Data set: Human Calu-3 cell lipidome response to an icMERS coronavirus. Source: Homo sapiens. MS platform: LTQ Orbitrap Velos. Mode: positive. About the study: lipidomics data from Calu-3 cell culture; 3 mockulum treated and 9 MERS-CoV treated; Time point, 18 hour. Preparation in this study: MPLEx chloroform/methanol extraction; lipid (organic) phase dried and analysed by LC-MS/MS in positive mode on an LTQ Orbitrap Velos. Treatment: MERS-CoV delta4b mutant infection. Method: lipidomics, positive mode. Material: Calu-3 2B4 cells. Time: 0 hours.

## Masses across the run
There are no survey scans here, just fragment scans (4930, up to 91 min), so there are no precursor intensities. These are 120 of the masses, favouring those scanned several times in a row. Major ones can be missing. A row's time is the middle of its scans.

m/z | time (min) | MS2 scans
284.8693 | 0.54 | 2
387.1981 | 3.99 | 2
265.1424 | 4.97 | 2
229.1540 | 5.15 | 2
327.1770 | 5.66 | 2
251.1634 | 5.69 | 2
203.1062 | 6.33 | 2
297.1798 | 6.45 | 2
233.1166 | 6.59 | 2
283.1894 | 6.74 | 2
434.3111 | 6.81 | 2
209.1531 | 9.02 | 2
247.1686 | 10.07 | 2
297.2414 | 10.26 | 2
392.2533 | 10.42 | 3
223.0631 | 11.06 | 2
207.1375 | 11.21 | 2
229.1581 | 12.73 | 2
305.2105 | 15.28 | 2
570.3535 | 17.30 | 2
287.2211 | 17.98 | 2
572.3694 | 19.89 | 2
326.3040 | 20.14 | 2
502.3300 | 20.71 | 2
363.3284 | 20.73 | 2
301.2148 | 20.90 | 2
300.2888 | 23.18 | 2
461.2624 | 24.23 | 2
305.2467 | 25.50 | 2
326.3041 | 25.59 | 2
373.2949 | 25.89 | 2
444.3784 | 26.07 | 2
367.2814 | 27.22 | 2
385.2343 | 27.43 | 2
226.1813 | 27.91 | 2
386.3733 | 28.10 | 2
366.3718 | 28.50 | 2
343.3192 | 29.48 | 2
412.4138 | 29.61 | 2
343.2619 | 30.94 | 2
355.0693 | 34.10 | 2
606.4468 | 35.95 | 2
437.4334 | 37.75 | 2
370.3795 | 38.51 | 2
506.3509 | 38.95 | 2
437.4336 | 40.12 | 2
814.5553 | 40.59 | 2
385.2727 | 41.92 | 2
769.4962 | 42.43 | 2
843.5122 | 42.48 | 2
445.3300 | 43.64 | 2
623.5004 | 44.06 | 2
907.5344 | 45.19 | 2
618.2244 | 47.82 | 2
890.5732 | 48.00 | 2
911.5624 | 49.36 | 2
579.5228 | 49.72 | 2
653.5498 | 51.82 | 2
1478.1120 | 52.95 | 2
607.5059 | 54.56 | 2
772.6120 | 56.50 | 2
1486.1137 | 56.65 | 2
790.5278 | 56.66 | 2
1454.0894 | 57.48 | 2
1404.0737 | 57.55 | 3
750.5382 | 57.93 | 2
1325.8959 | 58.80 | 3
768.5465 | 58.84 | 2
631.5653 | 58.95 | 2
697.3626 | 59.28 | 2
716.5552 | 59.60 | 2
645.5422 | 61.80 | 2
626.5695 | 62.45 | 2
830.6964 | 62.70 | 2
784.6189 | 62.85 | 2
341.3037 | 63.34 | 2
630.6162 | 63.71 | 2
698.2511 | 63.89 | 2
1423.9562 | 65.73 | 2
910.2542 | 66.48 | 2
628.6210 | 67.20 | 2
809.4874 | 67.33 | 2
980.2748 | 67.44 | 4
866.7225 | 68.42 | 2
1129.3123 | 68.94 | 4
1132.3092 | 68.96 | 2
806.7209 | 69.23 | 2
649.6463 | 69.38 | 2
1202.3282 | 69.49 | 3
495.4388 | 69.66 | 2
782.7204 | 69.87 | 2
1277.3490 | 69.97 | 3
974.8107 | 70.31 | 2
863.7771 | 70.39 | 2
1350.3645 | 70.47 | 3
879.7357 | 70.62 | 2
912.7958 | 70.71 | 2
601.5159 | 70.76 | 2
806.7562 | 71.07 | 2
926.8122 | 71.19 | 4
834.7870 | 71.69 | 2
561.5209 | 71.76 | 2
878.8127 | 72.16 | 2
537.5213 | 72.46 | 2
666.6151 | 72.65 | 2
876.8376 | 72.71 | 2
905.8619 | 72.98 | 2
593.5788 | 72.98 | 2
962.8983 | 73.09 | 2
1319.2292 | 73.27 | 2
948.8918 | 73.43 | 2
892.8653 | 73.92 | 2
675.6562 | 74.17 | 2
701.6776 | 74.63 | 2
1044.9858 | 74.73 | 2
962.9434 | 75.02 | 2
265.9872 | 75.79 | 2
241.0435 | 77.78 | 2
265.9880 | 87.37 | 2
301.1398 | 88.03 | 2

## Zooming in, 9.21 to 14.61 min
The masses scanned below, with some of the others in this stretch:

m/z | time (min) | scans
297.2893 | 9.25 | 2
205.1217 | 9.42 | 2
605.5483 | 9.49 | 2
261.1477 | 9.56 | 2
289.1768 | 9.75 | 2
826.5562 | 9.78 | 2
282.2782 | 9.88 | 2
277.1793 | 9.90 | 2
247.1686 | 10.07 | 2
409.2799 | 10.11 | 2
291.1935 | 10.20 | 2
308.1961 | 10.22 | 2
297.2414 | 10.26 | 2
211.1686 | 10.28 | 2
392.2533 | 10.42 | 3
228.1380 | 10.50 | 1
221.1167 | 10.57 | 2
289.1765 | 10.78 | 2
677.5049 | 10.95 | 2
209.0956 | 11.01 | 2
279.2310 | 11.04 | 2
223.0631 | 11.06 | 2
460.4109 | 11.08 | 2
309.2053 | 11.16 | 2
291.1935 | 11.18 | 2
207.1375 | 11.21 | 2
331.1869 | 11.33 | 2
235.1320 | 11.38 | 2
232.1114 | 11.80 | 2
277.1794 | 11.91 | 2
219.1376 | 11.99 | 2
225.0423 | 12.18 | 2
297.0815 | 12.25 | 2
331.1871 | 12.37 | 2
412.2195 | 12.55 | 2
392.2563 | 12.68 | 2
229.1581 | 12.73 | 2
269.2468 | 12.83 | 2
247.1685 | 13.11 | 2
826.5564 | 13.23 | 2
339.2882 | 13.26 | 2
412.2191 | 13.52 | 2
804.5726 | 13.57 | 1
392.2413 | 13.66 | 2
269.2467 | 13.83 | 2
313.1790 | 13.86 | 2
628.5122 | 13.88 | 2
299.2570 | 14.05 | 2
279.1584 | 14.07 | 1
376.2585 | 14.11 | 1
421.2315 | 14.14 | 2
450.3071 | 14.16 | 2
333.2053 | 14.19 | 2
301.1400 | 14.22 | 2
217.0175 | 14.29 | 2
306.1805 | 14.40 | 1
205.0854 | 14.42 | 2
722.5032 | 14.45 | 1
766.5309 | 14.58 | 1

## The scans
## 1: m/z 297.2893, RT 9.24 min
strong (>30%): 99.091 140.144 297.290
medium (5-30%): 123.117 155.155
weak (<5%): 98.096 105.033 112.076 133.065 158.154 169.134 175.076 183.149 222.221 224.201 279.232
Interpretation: C18H37N2O+; most likely C18H36N2O as [M+H]+. No structure assigned. (p = 0.86).
Chance of each structure for C18H36N2O [M+H]+:
- N-(2,2,6,6-tetramethylpiperidin-4-yl)nonanamide, CCCCCCCCC(=O)NC1CC(C)(C)NC(C)(C)C1, p=0.16
- CC1(C)CC(OC2CC(C)(C)NC(C)(C)C2)CC(C)(C)N1, p=0.14
- CC1(C)CCCC(C)(C)N1N1C(C)(C)CC(O)CC1(C)C, p=0.10
- not listed, p=0.60
Assigned peaks:
- 98.096 C6H12N+ (loss of C12H25NO)
- 99.091 C5H11N2+ (loss of C13H26O)
- 123.117 C9H15+ (loss of C9H22N2O)
- 140.144 C9H18N+ (loss of C9H19NO)
- 155.155 C9H19N2+ (loss of C9H18O)
- 158.154 C9H20NO+ (loss of C9H17N)
- 169.134 C9H17N2O+ (loss of C9H20)
- 183.149 C10H19N2O+ (loss of C8H18)
- 224.201 C14H26NO+ (loss of C4H11N)
- 297.290 precursor

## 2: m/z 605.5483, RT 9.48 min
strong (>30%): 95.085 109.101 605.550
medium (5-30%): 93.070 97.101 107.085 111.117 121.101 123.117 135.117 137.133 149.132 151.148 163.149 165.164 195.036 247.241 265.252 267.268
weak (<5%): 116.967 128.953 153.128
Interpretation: C39H73O4+; most likely C39H74O5 as [M+H-H2O]+. No structure assigned. (p = 0.93). Likely class: Glycerolipids.
Assigned peaks:
- 93.070 C7H9+
- 95.085 C7H11+
- 97.101 C7H13+
- 107.085 C8H11+
- 109.101 C8H13+
- 111.117 C8H15+
- 121.101 C9H13+
- 123.117 C9H15+
- 135.117 C10H15+
- 137.133 C10H17+
- 149.132 C11H17+
- 151.148 C11H19+
- 153.128 C10H17O+
- 163.149 C12H19+
- 165.164 C12H21+
- 247.241 C18H31+
- 265.252 C18H33O+
- 267.268 C18H35O+
- 605.550 precursor

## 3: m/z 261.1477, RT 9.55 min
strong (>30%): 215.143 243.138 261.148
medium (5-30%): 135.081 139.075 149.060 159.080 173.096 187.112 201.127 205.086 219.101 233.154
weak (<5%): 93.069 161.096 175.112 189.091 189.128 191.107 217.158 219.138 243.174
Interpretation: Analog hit: parthenolide | C=C1C(=O)OC2C1CCC(C)=CCCC1(C)OC21 | [M+H-H2O]+ | delta +30.0106 | +CH2O. Ion formula C16H21O3+. The link is tentative.
Assigned peaks:
- 93.069 C7H9+ (loss of C9H12O3)
- 135.081 C9H11O+ (loss of C7H10O2)
- 149.060 C9H9O2+ (loss of C7H12O)
- 159.080 C11H11O+ (loss of C5H10O2)
- 161.096 C11H13O+ (loss of C5H8O2)
- 173.096 C12H13O+ (loss of C4H8O2)
- 175.112 C12H15O+ (loss of C4H6O2)
- 187.112 C13H15O+ (loss of C3H6O2)
- 189.091 C12H13O2+ (loss of C4H8O)
- 189.128 C13H17O+ (loss of C3H4O2)
- 191.107 C12H15O2+ (loss of C4H6O)
- 201.127 C14H17O+ (loss of C2H4O2)
- 205.086 C12H13O3+ (loss of C4H8)
- 215.143 C15H19O+ (loss of CH2O2)
- 217.158 C15H21O+ (loss of CO2)
- 219.101 C13H15O3+ (loss of C3H6)
- 219.138 C14H19O2+ (loss of C2H2O)
- 233.154 C15H21O2+ (loss of CO)
- 243.138 C16H19O2+ (loss of H2O)
- 261.148 precursor

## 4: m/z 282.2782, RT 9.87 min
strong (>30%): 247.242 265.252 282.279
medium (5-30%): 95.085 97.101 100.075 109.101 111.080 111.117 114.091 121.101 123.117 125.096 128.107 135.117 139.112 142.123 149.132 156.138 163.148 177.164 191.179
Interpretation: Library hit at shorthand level: FA 18:1 amide | C18H35NO | [M+H]+.
Assigned peaks:
- 95.085 C7H11+ (loss of C11H25NO)
- 97.101 C7H13+ (loss of C11H23NO)
- 100.075 C5H10NO+ (loss of C13H26)
- 109.101 C8H13+ (loss of C10H23NO)
- 111.080 C7H11O+ (loss of C11H25N)
- 111.117 C8H15+ (loss of C10H21NO)
- 114.091 C6H12NO+ (loss of C12H24)
- 121.101 C9H13+
- 123.117 C9H15+ (loss of C9H21NO)
- 125.096 C8H13O+ (loss of C10H23N)
- 128.107 C7H14NO+ (loss of C11H22)
- 135.117 C10H15+
- 139.112 C9H15O+ (loss of C9H21N)
- 142.123 C8H16NO+ (loss of C10H20)
- 149.132 C11H17+
- 156.138 C9H18NO+ (loss of C9H18)
- 247.242 C18H31+ (loss of H2O + NH3)
- 265.252 C18H33O+ (loss of NH3)
- 282.279 precursor

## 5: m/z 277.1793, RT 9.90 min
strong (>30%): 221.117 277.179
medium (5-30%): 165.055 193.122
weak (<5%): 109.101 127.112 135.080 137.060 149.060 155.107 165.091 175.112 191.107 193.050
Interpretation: Composition C17H25O3+; not identified further. (p = 1.00).
Assigned peaks:
- 149.060 C9H9O2+ (loss of C8H16O)
- 155.107 C9H15O2+ (loss of C8H10O)
- 165.055 C9H9O3+ (loss of C8H16)
- 193.122 C12H17O2+ (loss of C5H8O)
- 221.117 C13H17O3+ (loss of C4H8)
- 277.179 precursor

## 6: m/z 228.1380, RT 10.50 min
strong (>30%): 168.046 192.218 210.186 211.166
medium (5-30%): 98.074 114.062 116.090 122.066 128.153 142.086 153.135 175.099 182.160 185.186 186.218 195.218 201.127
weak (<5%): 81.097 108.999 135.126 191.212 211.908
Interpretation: Neutral losses: HCN to 201.127.

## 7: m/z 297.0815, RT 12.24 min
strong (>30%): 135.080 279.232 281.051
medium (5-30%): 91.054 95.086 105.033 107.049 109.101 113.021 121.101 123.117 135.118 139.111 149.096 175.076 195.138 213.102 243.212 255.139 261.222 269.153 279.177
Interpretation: Small ions: 135.118 C10H15+, 95.086 C7H11+, 91.054 C7H7+.

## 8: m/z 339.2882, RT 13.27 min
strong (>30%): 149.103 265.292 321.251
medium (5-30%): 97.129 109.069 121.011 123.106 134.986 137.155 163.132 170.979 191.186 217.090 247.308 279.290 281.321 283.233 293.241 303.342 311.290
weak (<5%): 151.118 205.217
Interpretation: Composition C21H39O3+; not identified further. This scan alone may not settle the call. Some main peaks are unassigned, so the spectrum may be mixed.

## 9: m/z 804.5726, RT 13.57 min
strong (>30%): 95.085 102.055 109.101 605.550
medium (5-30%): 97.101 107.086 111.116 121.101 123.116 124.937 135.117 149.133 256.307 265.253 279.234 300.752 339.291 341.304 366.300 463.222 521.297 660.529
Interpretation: C43H83NO10P+; most likely C43H82NO10P as [M+H]+. No structure assigned. (p = 0.93). Likely class: Glycerophospholipids.
Assigned peaks:
- 95.085 C7H11+
- 97.101 C7H13+
- 102.055 C4H8NO2+
- 107.086 C8H11+
- 109.101 C8H13+
- 111.116 C8H15+
- 121.101 C9H13+
- 123.116 C9H15+
- 135.117 C10H15+
- 149.133 C11H17+
- 265.253 C18H33O+
- 339.291 C24H37N+•
- 341.304 C21H41O3+
- 366.300 C22H40NO3+
- 605.550 C39H73O4+ (loss of C4H10NO6P)
- 660.529 C37H75NO6P+ (loss of C6H8O4)

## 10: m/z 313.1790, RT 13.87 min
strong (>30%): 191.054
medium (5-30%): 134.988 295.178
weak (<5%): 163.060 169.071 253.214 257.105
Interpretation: Composition C20H25O3+; not identified further. This scan alone may not settle the call. Some main peaks are unassigned, so the spectrum may be mixed.

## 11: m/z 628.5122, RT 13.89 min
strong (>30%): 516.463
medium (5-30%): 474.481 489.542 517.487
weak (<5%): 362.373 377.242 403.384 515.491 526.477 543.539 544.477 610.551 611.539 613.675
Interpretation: Ranked ion formulas (unconfirmed): C36H70NO7+, score 0.50.

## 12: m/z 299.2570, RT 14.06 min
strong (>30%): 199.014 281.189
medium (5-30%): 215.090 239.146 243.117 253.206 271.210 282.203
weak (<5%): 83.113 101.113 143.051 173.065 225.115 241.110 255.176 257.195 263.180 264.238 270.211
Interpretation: Tentative composition C18H35O3+. Another ion of the same compound would help confirm this. Some main peaks are unassigned, so the spectrum may be mixed.

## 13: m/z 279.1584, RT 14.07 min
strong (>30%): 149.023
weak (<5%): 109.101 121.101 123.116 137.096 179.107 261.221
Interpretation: C16H23O4+; most likely C16H22O4 as [M+H]+. No structure assigned. (p = 0.99). Likely class: Benzene and substituted derivatives.
Assigned peaks:
- 149.023 C8H5O3+ (loss of C8H18O)

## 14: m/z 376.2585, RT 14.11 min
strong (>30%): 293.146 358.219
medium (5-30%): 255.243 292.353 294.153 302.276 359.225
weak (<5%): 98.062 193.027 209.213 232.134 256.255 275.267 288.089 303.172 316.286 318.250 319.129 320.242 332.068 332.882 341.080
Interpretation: Tentative composition C21H34N3O3+. This scan alone may not settle the call. Some main peaks are unassigned, so the spectrum may be mixed.

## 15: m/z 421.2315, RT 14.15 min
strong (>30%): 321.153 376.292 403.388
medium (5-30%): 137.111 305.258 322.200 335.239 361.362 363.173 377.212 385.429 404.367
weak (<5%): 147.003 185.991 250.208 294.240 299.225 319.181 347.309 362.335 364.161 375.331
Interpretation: Composition C18H39NaO7P+; not identified further. This scan alone may not settle the call. Some main peaks are unassigned, so the spectrum may be mixed.

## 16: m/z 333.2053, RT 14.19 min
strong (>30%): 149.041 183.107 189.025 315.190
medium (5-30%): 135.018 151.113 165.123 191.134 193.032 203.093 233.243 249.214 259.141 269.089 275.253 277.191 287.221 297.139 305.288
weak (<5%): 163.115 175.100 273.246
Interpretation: Composition C20H29O4+; not identified further. This scan alone may not settle the call. Some main peaks are unassigned, so the spectrum may be mixed.

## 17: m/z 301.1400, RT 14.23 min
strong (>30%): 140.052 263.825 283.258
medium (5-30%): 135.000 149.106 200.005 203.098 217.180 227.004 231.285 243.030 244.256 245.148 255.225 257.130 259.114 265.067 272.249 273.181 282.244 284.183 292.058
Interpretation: Tentative composition C16H22NaO4+. This scan alone may not settle the call. Some main peaks are unassigned, so the spectrum may be mixed.

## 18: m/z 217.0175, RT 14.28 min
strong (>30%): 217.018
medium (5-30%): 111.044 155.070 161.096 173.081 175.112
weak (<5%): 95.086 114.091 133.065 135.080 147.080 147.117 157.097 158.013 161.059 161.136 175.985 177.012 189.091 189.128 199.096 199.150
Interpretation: Small ions: 111.044 C6H7O2+.

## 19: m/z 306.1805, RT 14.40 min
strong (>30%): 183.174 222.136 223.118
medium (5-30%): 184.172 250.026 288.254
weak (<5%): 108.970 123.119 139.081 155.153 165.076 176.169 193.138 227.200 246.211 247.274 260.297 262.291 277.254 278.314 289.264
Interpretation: Tentative composition C16H24N3O3+. This scan alone may not settle the call.

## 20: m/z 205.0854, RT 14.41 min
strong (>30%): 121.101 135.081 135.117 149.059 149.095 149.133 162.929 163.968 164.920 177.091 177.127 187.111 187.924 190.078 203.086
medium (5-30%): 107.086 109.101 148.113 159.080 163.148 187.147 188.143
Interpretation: Tentative composition C12H13O3+.

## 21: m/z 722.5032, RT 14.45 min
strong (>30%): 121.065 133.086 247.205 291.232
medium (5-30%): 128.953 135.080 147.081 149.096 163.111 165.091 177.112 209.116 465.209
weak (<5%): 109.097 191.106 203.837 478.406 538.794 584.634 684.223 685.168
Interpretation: Tentatively CCCCCCCCCc1ccc(OCCOCCOCCOCCOCCOCCOCCOCCOCCOCCOCCO)cc1 or a related isomer (C37H68O12, [M+NH4]+). (p = 0.52). Likely class: Phenol ethers.
Chance of each structure for C37H68O12 [M+NH4]+:
- CCCCCCCCCc1ccc(OCCOCCOCCOCCOCCOCCOCCOCCOCCOCCOCCO)cc1, p=0.39
- CCCCCCC(C)(C)c1ccc(OCCOCCOCCOCCOCCOCCOCCOCCOCCOCCOCCO)cc1, p=0.05
- CCC(C)CCC(CC)c1ccc(OCCOCCOCCOCCOCCOCCOCCOCCOCCOCCOCCO)cc1, p=0.05
- CCCCCC(C)(CC)c1ccc(OCCOCCOCCOCCOCCOCCOCCOCCOCCOCCOCCO)cc1, p=0.04
- not listed, p=0.47
Assigned peaks:
- 121.065 C8H9O+
- 133.086 C6H13O3+
- 135.080 C9H11O+
- 147.081 C10H11O+
- 149.096 C10H13O+
- 163.111 C11H15O+
- 165.091 C10H13O2+
- 177.112 C8H17O4+
- 191.106 C12H15O2+
- 247.205 C17H27O+
- 291.232 C19H31O2+

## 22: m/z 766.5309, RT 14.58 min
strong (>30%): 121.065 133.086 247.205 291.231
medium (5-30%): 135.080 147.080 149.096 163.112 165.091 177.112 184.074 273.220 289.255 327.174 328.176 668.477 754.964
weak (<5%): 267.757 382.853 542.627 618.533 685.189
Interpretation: Tentatively CCCCCCCCCc1ccc(OCCOCCOCCOCCOCCOCCOCCOCCOCCOCCOCCOCCO)cc1 or a related isomer (C39H72O13, [M+NH4]+). (p = 0.52). Likely class: Phenol ethers.
Chance of each structure for C39H72O13 [M+NH4]+:
- CCCCCCCCCc1ccc(OCCOCCOCCOCCOCCOCCOCCOCCOCCOCCOCCOCCO)cc1, p=0.36
- CCC(C)CCC(CC)c1ccc(OCCOCCOCCOCCOCCOCCOCCOCCOCCOCCOCCOCCO)cc1, p=0.04
- CCCCCCC(C)(C)c1ccc(OCCOCCOCCOCCOCCOCCOCCOCCOCCOCCOCCOCCO)cc1, p=0.03
- not listed, p=0.57
Assigned peaks:
- 121.065 C8H9O+
- 133.086 C6H13O3+
- 135.080 C9H11O+
- 147.080 C10H11O+
- 149.096 C10H13O+
- 163.112 C11H15O+
- 165.091 C10H13O2+
- 177.112 C8H17O4+
- 247.205 C17H27O+
- 273.220 C19H29O+
- 291.231 C19H31O2+
- 327.174 C24H23O+
- 328.176 C16H26NO6+
- 618.533 C35H72NO7+ (loss of C4H4O6)

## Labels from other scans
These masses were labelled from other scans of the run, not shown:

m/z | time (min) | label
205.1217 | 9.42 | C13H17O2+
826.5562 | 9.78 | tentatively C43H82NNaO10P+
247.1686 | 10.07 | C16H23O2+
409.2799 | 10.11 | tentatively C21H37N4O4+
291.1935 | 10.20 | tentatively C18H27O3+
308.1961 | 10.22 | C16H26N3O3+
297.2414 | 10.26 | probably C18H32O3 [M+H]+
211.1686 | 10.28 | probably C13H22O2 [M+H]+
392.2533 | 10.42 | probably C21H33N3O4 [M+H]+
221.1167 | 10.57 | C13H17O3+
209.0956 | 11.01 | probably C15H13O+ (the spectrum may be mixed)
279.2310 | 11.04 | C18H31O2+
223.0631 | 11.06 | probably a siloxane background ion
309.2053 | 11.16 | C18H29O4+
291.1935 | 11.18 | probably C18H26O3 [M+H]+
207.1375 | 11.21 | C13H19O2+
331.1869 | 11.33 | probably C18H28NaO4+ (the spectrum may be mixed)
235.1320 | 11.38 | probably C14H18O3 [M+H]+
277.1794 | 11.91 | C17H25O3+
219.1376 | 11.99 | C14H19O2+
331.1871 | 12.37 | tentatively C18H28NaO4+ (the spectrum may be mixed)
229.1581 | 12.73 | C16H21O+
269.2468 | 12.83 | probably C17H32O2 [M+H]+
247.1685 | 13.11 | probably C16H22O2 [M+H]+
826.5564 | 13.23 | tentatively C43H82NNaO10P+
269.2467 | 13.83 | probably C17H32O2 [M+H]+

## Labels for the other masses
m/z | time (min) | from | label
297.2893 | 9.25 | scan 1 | probably C18H36N2O [M+H]+
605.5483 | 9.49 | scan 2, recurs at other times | probably C39H74O5 [M+H-H2O]+ (perhaps background, or a peak's tail)
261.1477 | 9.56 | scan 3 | C16H21O3+
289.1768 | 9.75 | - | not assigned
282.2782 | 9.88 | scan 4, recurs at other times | putatively FA 18:1 amide, C18H35NO [M+H]+, usually a lab contaminant (perhaps background, or a peak's tail)
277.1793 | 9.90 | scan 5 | C17H25O3+
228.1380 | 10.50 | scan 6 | not assigned
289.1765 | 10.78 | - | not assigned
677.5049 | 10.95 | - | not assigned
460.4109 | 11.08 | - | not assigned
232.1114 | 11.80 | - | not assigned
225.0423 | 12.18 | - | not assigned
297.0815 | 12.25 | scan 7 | not assigned
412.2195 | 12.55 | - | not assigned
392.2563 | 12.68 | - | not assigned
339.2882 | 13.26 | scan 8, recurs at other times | probably C21H39O3+ (the spectrum may be mixed) (perhaps background, or a peak's tail)
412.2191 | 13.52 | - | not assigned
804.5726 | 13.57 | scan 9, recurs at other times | probably C43H82NO10P [M+H]+ (perhaps background, or a peak's tail)
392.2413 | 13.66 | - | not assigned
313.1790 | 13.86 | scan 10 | probably C20H25O3+ (the spectrum may be mixed)
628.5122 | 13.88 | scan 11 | not assigned
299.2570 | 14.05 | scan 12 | tentatively C18H35O3+ (the spectrum may be mixed)
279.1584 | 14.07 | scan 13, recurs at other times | probably C16H22O4 [M+H]+ (perhaps background, or a peak's tail)
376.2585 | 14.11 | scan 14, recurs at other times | tentatively C21H34N3O3+ (the spectrum may be mixed) (perhaps background, or a peak's tail)
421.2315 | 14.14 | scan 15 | probably C18H39NaO7P+ (the spectrum may be mixed)
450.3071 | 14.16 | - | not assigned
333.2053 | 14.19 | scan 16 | probably C20H29O4+ (the spectrum may be mixed)
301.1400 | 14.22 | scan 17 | tentatively C16H22NaO4+ (the spectrum may be mixed)
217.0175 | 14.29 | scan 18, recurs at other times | not assigned (perhaps background, or a peak's tail)
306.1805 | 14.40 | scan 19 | tentatively C16H24N3O3+
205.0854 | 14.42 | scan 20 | tentatively C12H13O3+
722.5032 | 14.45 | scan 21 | tentatively CCCCCCCCCc1ccc(OCCOCCOCCOCCOCCOCCOCCOCCOCCOCCOCCO)cc1 or an isomer, C37H68O12 [M+NH4]+, usually a lab contaminant
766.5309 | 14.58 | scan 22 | tentatively CCCCCCCCCc1ccc(OCCOCCOCCOCCOCCOCCOCCOCCOCCOCCOCCOCCO)cc1 or an isomer, C39H72O13 [M+NH4]+, usually a lab contaminant